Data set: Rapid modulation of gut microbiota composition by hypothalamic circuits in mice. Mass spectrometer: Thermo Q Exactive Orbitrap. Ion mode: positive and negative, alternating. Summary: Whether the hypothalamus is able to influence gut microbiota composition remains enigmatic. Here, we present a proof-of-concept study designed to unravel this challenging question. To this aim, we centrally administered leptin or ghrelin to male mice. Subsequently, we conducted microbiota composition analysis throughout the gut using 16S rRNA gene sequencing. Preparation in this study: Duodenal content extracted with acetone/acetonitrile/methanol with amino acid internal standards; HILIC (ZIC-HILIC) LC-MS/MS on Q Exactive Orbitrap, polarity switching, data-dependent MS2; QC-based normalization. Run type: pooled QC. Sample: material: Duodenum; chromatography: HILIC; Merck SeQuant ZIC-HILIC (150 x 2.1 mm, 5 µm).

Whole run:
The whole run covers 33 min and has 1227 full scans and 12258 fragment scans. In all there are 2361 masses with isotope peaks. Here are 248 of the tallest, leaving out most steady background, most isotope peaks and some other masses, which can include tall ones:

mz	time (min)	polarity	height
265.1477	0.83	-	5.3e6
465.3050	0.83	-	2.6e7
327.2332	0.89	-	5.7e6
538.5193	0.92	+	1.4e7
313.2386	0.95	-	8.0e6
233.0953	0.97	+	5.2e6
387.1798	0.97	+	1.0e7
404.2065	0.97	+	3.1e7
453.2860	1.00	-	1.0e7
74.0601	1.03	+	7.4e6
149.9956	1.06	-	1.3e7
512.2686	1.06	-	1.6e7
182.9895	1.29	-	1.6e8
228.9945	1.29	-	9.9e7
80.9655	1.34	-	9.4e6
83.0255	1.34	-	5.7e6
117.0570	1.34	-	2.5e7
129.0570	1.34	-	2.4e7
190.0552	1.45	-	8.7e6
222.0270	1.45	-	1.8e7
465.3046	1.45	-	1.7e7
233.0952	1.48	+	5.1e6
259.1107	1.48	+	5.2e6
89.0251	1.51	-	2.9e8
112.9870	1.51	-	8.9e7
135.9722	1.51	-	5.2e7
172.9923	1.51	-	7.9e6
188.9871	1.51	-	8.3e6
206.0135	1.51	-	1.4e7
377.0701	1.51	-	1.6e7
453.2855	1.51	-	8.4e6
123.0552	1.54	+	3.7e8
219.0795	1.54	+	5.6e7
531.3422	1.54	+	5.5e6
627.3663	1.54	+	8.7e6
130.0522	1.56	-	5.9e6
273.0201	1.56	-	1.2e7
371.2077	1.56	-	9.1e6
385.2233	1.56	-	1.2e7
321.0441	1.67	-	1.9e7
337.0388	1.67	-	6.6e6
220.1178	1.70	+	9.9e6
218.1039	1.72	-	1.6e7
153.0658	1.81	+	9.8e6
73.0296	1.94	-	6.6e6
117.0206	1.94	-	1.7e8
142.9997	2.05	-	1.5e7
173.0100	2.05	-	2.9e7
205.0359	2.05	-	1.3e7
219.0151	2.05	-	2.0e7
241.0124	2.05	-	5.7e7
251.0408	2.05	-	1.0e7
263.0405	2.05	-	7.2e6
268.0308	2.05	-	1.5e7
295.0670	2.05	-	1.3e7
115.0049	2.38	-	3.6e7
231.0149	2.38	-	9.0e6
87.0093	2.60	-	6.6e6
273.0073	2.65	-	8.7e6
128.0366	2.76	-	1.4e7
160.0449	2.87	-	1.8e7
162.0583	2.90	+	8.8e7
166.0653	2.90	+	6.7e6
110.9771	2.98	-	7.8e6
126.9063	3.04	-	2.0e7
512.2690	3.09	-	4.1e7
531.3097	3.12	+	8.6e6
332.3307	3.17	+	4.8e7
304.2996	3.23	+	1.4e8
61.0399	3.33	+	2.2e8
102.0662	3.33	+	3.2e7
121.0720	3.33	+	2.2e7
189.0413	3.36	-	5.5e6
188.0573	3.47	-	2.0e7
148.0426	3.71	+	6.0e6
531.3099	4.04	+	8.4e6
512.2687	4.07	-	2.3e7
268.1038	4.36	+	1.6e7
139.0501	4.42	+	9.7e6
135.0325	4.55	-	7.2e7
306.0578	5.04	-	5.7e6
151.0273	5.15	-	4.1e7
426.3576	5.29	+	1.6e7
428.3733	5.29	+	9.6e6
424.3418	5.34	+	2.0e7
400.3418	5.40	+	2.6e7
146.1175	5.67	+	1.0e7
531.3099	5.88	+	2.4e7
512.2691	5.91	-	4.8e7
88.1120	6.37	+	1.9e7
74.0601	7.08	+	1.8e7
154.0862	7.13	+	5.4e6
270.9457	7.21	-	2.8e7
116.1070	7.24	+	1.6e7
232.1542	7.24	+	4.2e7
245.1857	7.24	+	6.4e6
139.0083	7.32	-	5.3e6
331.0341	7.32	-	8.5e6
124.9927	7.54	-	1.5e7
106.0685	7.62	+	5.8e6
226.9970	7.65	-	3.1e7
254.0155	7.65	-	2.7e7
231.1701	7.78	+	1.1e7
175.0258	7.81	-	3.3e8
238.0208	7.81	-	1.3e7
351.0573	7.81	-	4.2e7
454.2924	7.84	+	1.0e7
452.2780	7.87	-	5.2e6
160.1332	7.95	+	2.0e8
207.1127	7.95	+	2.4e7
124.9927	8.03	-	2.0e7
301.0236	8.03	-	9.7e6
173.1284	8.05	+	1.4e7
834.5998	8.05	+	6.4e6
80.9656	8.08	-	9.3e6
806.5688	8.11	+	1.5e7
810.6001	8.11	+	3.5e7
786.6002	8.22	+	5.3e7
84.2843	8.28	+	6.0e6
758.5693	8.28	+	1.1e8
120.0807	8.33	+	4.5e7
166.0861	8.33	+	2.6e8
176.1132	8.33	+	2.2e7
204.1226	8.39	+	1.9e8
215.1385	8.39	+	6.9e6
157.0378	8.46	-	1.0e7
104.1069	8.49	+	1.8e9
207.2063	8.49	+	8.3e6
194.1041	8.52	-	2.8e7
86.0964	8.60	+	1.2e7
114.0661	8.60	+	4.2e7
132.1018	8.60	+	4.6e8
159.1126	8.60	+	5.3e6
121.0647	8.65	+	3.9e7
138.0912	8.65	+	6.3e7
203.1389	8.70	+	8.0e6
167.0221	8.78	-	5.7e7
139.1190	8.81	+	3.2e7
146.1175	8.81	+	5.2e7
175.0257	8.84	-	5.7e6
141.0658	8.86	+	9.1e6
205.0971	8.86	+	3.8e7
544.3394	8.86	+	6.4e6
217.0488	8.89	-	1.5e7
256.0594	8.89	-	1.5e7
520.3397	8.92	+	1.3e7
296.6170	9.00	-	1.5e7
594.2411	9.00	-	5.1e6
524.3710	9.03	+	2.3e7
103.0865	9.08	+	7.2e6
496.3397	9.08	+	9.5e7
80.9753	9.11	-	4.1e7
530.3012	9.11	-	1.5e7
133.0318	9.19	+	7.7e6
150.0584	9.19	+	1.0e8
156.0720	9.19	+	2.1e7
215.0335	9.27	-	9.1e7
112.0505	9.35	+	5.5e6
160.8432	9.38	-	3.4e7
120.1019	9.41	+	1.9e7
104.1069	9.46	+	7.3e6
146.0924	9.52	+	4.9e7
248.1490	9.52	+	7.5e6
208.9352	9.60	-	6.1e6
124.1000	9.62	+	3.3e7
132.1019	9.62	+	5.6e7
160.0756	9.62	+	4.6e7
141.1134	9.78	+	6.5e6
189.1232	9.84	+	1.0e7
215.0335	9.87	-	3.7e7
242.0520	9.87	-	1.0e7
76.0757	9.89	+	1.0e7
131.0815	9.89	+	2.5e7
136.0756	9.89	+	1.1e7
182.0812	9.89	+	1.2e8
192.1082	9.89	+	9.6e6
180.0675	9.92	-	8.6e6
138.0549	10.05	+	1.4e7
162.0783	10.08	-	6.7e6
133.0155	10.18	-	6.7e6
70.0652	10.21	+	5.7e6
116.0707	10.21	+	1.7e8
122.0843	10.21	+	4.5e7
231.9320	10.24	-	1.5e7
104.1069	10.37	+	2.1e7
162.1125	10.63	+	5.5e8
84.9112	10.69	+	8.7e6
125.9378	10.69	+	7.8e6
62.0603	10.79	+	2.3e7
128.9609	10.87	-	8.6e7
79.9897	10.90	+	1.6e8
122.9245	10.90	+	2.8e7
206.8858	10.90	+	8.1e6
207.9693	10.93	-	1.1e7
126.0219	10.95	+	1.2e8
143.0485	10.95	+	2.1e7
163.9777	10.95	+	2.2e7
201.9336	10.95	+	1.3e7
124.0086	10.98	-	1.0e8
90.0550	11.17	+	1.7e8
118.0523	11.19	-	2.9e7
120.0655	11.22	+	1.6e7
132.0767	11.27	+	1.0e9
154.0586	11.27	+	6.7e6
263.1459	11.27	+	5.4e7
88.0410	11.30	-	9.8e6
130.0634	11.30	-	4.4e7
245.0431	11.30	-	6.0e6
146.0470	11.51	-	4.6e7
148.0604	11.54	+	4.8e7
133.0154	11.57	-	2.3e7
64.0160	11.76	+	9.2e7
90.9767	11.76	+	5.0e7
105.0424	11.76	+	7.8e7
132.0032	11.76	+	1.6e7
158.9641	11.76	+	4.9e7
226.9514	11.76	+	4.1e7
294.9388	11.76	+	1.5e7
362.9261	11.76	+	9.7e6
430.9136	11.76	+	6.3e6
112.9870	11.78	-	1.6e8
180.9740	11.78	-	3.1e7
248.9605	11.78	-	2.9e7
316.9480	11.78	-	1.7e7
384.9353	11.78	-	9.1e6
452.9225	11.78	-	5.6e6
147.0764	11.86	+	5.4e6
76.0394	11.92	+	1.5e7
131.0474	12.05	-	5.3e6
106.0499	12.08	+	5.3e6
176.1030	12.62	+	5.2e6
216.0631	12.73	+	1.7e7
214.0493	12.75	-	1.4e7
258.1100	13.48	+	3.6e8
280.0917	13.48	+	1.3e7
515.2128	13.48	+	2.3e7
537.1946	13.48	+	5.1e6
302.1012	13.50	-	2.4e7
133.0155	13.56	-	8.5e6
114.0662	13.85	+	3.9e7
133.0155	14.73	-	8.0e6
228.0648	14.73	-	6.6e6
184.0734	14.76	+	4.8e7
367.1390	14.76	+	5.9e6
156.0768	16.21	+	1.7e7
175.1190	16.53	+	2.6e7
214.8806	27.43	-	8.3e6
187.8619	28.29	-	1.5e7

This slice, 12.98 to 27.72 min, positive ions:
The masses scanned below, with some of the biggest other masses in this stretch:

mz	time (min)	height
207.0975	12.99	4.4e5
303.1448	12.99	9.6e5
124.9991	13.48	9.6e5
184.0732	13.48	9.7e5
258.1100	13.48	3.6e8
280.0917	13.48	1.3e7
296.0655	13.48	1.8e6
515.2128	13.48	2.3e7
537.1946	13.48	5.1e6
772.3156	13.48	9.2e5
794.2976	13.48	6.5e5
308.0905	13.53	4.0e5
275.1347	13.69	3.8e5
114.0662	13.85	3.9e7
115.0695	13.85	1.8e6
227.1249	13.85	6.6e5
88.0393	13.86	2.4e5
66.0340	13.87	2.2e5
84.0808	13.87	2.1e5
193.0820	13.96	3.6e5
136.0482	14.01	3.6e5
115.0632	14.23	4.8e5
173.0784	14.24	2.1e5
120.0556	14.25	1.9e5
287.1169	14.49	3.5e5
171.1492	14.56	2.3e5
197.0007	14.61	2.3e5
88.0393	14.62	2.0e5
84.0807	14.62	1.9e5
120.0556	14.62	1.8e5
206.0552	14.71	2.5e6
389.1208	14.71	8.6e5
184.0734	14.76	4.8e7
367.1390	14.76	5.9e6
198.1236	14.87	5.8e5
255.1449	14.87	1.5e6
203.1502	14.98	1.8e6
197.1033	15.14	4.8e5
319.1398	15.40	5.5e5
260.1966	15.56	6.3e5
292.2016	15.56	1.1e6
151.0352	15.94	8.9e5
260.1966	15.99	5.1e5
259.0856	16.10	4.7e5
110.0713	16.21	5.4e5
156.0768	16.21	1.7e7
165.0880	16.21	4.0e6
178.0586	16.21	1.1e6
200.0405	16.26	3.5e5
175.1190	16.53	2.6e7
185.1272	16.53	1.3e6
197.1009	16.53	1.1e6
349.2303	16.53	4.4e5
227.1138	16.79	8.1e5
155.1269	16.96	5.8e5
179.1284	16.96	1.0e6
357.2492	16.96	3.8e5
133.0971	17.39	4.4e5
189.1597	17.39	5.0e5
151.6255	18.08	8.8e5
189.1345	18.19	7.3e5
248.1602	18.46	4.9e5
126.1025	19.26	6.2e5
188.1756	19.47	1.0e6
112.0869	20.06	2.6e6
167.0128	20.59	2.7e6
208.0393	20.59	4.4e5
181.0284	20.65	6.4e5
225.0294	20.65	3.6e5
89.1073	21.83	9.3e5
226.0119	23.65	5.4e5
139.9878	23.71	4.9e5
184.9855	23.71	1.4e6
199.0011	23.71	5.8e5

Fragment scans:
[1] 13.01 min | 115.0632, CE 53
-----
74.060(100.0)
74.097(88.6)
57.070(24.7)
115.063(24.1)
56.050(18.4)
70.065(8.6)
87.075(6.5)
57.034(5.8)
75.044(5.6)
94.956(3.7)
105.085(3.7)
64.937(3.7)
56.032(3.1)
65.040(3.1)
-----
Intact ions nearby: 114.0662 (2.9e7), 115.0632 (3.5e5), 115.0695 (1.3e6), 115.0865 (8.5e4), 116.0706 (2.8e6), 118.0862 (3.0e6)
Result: By mass alone: 75.044 C3H7O2+, 74.060 C3H8NO+, 70.065 C4H8N+, 57.070 C4H9+, 57.034 C3H5O+, 56.050 C3H6N+. The spectrum may be mixed.

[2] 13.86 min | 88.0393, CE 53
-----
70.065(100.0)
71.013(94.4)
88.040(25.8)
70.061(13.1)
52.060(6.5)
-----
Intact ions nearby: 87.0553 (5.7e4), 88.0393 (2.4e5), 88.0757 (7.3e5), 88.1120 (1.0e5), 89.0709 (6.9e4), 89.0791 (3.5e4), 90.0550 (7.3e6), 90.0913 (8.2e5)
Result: The ion is C3H6NO2+. The spectrum may be mixed.

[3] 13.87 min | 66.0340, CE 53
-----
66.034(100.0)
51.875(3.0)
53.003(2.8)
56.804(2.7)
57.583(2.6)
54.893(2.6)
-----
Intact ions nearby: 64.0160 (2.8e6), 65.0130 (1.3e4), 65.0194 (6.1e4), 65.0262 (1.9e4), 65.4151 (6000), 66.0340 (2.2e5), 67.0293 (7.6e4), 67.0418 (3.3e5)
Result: Ion formula probably C4H4N+. This ion alone may not settle the call.

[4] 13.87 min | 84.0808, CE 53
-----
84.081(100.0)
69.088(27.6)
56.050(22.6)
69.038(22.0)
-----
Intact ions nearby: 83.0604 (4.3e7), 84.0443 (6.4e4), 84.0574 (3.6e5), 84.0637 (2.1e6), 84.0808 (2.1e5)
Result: C5H10N+; most likely C5H9N as [M+H]+. No structure assigned. The spectrum may be mixed.

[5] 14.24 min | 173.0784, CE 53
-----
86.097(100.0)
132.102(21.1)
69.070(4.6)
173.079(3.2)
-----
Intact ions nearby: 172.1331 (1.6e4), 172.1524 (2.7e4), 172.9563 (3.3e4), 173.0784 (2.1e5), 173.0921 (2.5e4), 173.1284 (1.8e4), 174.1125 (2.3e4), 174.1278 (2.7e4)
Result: No annotation.

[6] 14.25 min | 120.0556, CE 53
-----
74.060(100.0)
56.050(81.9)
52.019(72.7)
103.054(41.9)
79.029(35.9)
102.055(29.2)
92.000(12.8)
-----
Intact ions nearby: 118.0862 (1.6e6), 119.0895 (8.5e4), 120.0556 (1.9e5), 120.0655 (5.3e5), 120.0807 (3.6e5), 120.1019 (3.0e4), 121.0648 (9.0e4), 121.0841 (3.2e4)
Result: The ion is C6H6N3+. A better scan would help confirm this. The spectrum may be mixed.

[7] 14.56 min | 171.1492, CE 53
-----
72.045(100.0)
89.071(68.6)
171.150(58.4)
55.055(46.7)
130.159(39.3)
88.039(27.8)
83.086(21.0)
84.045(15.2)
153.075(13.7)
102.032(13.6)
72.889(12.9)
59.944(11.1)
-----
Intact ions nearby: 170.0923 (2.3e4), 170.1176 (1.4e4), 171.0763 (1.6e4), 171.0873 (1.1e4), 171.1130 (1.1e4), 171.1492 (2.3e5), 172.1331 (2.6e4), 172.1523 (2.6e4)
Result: Tentatively 3-Cyclohexyl-1,1-dimethylurea, CN(C)C(=O)NC1CCCCC1 (C9H18N2O, [M+H]+). (p = 0.58).
Structure candidates for C9H18N2O [M+H]+, most likely first:
  3-Cyclohexyl-1,1-dimethylurea, CN(C)C(=O)NC1CCCCC1: 58%
  N,N,4,4,6-pentamethyl-5,6-dihydro-1,3-oxazin-2-amine, CC1CC(C)(C)N=C(N(C)C)O1: 10%
  not listed: 32%
Peaks:
  171.150: C9H19N2O+ (precursor)
  89.071: C3H9N2O+
  84.045: C4H6NO+
  83.086: C6H11+
  72.045: C3H6NO+
  55.055: C4H7+

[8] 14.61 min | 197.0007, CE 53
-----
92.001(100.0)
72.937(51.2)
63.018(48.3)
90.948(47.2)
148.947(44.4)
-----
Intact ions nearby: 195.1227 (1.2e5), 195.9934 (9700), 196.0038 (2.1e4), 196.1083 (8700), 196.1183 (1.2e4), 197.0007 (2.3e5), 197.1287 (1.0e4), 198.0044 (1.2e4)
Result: Likely inorganic or metal-containing ion. A better scan would help confirm this. (p = 0.78)

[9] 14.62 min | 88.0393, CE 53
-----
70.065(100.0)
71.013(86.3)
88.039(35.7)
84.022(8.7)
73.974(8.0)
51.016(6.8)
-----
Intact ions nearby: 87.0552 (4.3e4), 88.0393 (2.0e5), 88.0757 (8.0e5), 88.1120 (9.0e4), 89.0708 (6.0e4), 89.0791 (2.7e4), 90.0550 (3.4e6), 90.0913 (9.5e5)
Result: The ion is C3H6NO2+. A better scan would help confirm this. The spectrum may be mixed.

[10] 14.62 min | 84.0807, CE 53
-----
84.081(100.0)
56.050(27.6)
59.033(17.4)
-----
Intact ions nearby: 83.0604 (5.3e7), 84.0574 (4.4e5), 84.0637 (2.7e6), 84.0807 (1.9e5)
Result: The ion is C5H10N+. A better scan would help confirm this. (p = 0.98) The spectrum may be mixed.
Peaks:
  84.081: C5H10N+ (precursor)
  56.050: C3H6N+

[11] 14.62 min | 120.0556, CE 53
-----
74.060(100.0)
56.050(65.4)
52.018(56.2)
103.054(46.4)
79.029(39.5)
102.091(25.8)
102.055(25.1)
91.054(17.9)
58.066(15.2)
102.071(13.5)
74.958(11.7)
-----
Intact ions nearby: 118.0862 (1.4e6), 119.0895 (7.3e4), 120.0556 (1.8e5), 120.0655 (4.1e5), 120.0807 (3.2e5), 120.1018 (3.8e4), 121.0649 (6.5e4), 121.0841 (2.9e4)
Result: The ion is C6H6N3+. A better scan would help confirm this. The spectrum may be mixed.

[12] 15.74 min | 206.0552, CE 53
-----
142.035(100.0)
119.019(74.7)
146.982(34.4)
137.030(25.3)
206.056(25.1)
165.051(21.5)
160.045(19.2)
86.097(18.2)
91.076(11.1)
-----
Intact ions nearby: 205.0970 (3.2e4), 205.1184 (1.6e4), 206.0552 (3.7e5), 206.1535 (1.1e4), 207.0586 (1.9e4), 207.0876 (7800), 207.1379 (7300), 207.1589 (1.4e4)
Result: Ion formula probably C5H14NNaO4P+.

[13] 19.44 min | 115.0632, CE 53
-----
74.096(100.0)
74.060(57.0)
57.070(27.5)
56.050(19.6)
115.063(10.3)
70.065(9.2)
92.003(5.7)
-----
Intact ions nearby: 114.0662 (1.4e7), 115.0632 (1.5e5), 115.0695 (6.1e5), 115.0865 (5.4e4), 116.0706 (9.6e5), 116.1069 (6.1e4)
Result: By mass alone: 74.060 C3H8NO+, 70.065 C4H8N+, 57.070 C4H9+, 56.050 C3H6N+. The spectrum may be mixed.

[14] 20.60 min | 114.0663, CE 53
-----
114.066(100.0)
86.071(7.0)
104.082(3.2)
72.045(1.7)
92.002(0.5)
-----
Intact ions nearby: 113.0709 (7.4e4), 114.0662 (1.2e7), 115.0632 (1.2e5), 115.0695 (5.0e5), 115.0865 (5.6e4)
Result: The ion is C4H8N3O+. (p = 1.00).
Structure candidates, most likely first:
  Creatinine, Cn1cc(O)nc1N as [M+H]+: 14%
  Creatine, CN(CC(=O)O)C(=N)N as [M+H-H2O]+: 12%
  not listed: 74%
Peaks:
  114.066: C4H8N3O+ (precursor)
  86.071: C3H8N3+
  72.045: C3H6NO+

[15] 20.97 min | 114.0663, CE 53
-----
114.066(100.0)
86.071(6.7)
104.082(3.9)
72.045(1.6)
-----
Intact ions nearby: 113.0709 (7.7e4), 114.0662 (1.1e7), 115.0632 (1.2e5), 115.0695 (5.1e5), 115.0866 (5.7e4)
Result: [M+H]+ of C4H7N3O, probably Creatinine, CN1CC(=O)NC1=N. (p = 0.71).
Structure candidates, most likely first:
  Creatinine, CN1CC(=O)NC1=N as [M+H]+: 71%
  Creatine, CN(CC(=O)O)C(=N)N as [M+H-H2O]+: 5%
  not listed: 24%
Peaks:
  114.066: C4H8N3O+ (precursor)
  86.071: C3H8N3+
  72.045: C3H6NO+

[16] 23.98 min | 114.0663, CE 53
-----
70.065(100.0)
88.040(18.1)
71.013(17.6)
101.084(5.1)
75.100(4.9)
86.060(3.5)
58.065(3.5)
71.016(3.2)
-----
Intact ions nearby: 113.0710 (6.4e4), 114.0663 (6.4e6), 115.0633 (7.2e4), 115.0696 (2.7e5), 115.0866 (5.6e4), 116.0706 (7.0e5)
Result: C4H8N3O+; most likely C4H7N3O as [M+H]+. No structure assigned.

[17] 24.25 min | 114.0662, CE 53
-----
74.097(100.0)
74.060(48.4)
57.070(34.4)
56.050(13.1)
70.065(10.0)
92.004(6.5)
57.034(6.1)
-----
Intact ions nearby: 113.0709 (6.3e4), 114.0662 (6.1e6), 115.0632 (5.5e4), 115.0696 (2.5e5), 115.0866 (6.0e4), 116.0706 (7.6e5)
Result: The ion is C4H8N3O+. A better scan would help confirm this. Some main peaks are unassigned, so the spectrum may be mixed.

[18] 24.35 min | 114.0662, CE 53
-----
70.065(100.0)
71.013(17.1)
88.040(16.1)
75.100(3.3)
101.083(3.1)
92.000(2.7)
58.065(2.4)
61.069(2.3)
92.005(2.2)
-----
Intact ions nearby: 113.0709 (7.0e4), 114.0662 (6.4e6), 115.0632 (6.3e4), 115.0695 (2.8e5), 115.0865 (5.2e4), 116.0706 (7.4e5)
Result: C4H8N3O+; most likely C4H7N3O as [M+H]+. No structure assigned.

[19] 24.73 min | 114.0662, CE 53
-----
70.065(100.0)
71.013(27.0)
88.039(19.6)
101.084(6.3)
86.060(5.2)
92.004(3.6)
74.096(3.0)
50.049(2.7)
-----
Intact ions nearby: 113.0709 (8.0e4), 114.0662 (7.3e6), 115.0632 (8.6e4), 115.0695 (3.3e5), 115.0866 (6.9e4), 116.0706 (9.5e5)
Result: C4H8N3O+; most likely C4H7N3O as [M+H]+. No structure assigned.

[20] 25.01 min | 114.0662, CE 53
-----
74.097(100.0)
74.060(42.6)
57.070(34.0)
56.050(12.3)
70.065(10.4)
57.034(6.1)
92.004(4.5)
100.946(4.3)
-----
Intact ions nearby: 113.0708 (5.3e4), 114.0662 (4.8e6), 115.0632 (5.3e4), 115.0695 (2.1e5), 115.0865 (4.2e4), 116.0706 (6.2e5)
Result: The ion is C4H8N3O+. A better scan would help confirm this. Some main peaks are unassigned, so the spectrum may be mixed.

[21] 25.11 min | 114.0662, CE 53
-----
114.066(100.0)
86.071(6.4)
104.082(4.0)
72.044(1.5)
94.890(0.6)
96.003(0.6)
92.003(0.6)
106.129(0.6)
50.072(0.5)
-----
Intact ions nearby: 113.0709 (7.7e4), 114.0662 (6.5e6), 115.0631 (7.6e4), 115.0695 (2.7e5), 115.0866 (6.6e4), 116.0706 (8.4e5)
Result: Tentatively Creatinine, CN1CC(=O)NC1=N (C4H7N3O, [M+H]+). A better scan would help confirm this. (p = 0.67).
Structure candidates, most likely first:
  Creatinine, CN1CC(=O)NC1=N as [M+H]+: 67%
  Creatine, CN(CC(=O)O)C(=N)N as [M+H-H2O]+: 5%
  not listed: 28%
Peaks:
  114.066: C4H8N3O+ (precursor)
  86.071: C3H8N3+
  72.044: C3H6NO+

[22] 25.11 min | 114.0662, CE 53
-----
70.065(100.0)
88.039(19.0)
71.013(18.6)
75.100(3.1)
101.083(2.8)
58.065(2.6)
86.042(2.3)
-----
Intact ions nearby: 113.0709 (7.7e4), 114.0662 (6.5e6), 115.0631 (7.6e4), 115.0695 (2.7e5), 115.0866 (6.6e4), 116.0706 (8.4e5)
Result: C4H8N3O+; most likely C4H7N3O as [M+H]+. No structure assigned.

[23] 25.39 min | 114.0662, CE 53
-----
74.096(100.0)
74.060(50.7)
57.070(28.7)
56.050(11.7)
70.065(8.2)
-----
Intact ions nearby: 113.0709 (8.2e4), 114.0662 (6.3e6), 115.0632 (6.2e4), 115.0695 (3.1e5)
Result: The ion is C4H8N3O+. A better scan would help confirm this. Some main peaks are unassigned, so the spectrum may be mixed.

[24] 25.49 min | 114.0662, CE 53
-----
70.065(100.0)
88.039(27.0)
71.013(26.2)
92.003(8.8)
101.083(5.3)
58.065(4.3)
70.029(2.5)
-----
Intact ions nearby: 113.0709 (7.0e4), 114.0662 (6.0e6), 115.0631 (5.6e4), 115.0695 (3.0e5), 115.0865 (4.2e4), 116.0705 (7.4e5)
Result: C4H8N3O+; most likely C4H7N3O as [M+H]+. No structure assigned.

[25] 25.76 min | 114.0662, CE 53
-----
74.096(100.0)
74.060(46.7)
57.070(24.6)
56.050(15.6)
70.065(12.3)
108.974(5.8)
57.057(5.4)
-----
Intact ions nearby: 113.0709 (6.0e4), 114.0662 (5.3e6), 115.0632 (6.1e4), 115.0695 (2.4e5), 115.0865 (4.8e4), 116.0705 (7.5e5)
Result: The ion is C4H8N3O+. A better scan would help confirm this. Some main peaks are unassigned, so the spectrum may be mixed.

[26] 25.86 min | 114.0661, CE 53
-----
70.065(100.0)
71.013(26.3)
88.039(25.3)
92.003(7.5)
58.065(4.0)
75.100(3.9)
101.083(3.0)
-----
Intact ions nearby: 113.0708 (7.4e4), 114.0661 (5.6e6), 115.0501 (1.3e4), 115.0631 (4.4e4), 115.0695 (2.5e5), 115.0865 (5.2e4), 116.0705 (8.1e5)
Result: C4H8N3O+; most likely C4H7N3O as [M+H]+. No structure assigned.

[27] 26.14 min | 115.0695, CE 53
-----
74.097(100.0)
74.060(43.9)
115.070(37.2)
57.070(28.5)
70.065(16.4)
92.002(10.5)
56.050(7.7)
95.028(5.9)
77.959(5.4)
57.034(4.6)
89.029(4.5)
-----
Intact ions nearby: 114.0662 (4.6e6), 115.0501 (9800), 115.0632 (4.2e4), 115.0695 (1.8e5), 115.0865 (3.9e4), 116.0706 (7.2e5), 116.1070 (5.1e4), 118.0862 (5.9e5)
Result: The ion is C4H8N3O+. The selected precursor is its M+1 isotope peak.

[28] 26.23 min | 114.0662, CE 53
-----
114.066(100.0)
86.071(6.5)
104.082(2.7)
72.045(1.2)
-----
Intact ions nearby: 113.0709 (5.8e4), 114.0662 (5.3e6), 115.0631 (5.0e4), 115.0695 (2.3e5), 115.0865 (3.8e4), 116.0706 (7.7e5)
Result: [M+H]+ of C4H7N3O, probably Creatinine, CN1CC(=O)NC1=N. (p = 0.71).
Structure candidates, most likely first:
  Creatinine, CN1CC(=O)NC1=N as [M+H]+: 71%
  Creatine, CN(CC(=O)O)C(=N)N as [M+H-H2O]+: 5%
  not listed: 24%
Peaks:
  114.066: C4H8N3O+ (precursor)
  86.071: C3H8N3+
  72.045: C3H6NO+

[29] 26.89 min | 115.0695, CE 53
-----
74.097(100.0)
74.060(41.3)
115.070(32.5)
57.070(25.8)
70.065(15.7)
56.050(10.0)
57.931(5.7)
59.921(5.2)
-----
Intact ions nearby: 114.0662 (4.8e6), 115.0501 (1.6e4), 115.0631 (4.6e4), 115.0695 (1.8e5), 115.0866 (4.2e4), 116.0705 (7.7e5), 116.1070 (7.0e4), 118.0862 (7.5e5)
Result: The ion is C4H8N3O+. The selected precursor is its M+1 isotope peak.

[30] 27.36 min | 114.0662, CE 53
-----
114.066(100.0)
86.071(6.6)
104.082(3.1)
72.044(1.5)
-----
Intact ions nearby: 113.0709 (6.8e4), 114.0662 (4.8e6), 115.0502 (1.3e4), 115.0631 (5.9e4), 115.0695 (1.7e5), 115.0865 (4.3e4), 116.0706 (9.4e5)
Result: [M+H]+ of C4H7N3O, probably Creatinine, CN1CC(=O)NC1=N. (p = 0.71).
Structure candidates, most likely first:
  Creatinine, CN1CC(=O)NC1=N as [M+H]+: 71%
  Creatine, CN(CC(=O)O)C(=N)N as [M+H-H2O]+: 5%
  not listed: 24%
Peaks:
  114.066: C4H8N3O+ (precursor)
  86.071: C3H8N3+
  72.044: C3H6NO+

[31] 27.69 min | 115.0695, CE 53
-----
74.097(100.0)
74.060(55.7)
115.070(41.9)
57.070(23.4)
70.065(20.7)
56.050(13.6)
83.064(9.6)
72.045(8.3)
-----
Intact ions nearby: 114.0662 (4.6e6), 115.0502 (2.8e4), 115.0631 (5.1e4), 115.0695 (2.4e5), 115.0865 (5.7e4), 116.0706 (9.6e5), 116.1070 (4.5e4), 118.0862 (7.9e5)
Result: The ion is C4H8N3O+. The selected precursor is its M+1 isotope peak.

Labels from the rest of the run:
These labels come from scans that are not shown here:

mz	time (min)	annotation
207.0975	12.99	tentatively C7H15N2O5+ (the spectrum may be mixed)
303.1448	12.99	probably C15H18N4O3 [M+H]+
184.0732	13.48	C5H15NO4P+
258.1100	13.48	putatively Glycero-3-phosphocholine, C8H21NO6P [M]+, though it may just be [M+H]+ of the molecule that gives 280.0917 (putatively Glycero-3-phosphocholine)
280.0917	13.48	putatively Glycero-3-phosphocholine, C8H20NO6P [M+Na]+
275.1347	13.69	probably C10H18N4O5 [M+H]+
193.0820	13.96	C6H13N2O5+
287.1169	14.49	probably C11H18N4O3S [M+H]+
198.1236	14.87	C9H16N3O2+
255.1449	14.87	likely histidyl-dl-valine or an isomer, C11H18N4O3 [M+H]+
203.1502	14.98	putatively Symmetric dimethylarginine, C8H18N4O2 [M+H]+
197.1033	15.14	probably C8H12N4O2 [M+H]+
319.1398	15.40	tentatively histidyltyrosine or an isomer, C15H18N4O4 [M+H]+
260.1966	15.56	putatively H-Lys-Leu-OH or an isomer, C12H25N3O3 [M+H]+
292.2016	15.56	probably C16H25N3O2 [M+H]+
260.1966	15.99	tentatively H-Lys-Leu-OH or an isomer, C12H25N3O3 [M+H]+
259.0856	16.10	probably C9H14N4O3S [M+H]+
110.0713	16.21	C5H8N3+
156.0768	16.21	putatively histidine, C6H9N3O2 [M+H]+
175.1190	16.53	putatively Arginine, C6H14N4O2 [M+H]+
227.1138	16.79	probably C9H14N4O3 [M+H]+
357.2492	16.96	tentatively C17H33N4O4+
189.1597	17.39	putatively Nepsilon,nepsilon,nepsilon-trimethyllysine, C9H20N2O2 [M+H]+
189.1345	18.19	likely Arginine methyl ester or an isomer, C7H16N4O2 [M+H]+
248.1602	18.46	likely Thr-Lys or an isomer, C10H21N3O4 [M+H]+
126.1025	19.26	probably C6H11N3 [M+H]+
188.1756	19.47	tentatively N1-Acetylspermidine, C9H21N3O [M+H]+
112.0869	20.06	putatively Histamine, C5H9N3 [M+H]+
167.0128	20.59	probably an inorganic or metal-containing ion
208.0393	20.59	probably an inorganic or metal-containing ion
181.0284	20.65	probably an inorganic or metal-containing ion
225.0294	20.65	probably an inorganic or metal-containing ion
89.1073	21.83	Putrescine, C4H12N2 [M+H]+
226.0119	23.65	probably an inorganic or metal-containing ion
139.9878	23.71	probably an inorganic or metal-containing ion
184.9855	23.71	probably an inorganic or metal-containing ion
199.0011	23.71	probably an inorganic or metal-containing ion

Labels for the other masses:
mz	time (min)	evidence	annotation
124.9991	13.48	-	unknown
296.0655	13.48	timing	probably [M+K]+ of the molecule that gives 280.0917 (putatively Glycero-3-phosphocholine)
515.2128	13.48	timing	probably [2M+H]+ of the molecule that gives 280.0917 (putatively Glycero-3-phosphocholine)
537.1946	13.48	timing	probably [2M+Na]+ of the molecule that gives 280.0917 (putatively Glycero-3-phosphocholine)
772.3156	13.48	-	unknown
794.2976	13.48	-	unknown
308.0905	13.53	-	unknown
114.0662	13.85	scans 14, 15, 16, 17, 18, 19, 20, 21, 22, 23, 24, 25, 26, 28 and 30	likely Creatinine, C4H7N3O [M+H]+
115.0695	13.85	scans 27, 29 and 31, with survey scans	probably an isotope peak of 114.0662
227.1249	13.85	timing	probably [2M+H]+ of the molecule that gives 114.0662 (likely Creatinine)
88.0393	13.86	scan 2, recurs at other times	probably C3H6NO2+ (the spectrum may be mixed) (perhaps background, or a peak's tail)
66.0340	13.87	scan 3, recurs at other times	tentatively C4H4N+ (perhaps background, or a peak's tail)
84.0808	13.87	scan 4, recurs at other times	probably C5H9N [M+H]+ (the spectrum may be mixed) (perhaps background, or a peak's tail)
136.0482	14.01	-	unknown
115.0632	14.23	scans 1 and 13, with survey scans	probably an isotope peak of 114.0662
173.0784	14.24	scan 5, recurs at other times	unknown (perhaps background, or a peak's tail)
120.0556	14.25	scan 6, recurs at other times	probably C6H6N3+ (the spectrum may be mixed) (perhaps background, or a peak's tail)
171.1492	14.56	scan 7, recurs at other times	tentatively 3-Cyclohexyl-1,1-dimethylurea, C9H18N2O [M+H]+ (perhaps background, or a peak's tail)
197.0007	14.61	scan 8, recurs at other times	probably an inorganic or metal-containing ion (perhaps background, or a peak's tail)
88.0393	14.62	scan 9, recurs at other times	probably C3H6NO2+ (the spectrum may be mixed) (perhaps background, or a peak's tail)
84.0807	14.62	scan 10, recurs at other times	probably C5H10N+ (the spectrum may be mixed) (perhaps background, or a peak's tail)
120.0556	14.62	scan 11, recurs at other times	probably C6H6N3+ (the spectrum may be mixed) (perhaps background, or a peak's tail)
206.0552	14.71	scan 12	tentatively C5H14NNaO4P+, which with 184.0734, 367.1390 and 389.1208 fits [M+Na]+ of C5H14NO4P
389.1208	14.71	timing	probably [2M+Na]+ of the molecule that gives 206.0552 (tentatively C5H14NO4P)
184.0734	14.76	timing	probably [M+H]+ of the molecule that gives 206.0552 (tentatively C5H14NO4P)
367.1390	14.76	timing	probably [2M+H]+ of the molecule that gives 206.0552 (tentatively C5H14NO4P)
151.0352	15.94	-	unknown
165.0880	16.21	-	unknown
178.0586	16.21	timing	probably [M+Na]+ of the molecule that gives 156.0768 (putatively histidine)
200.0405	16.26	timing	probably [M+2Na-H]+ of the molecule that gives 156.0768 (putatively histidine)
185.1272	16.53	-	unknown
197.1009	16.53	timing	probably [M+Na]+ of the molecule that gives 175.1190 (putatively Arginine)
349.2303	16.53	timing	probably [2M+H]+ of the molecule that gives 175.1190 (putatively Arginine)
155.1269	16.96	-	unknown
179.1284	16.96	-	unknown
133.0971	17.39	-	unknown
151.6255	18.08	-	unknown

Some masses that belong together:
- At 13.48 min, 4 masses probably come from one molecule, putatively Glycero-3-phosphocholine (C8H20NO6P): 280.0917 [M+Na]+, 296.0655 [M+K]+, 515.2128 [2M+H]+ and 537.1946 [2M+Na]+.
- At 13.85 min, 2 masses probably come from one molecule, likely Creatinine (C4H7N3O): 114.0662 [M+H]+ and 227.1249 [2M+H]+.
- At 14.71 min, 4 masses probably come from one molecule, C5H14NO4P: 206.0552 [M+Na]+, 184.0734 [M+H]+, 367.1390 [2M+H]+ and 389.1208 [2M+Na]+.
- At 16.21 min, 3 masses probably come from one molecule, putatively histidine (C6H9N3O2): 156.0768 [M+H]+, 178.0586 [M+Na]+ and 200.0405 [M+2Na-H]+.
- At 16.53 min, 3 masses probably come from one molecule, putatively Arginine (C6H14N4O2): 175.1190 [M+H]+, 197.1009 [M+Na]+ and 349.2303 [2M+H]+.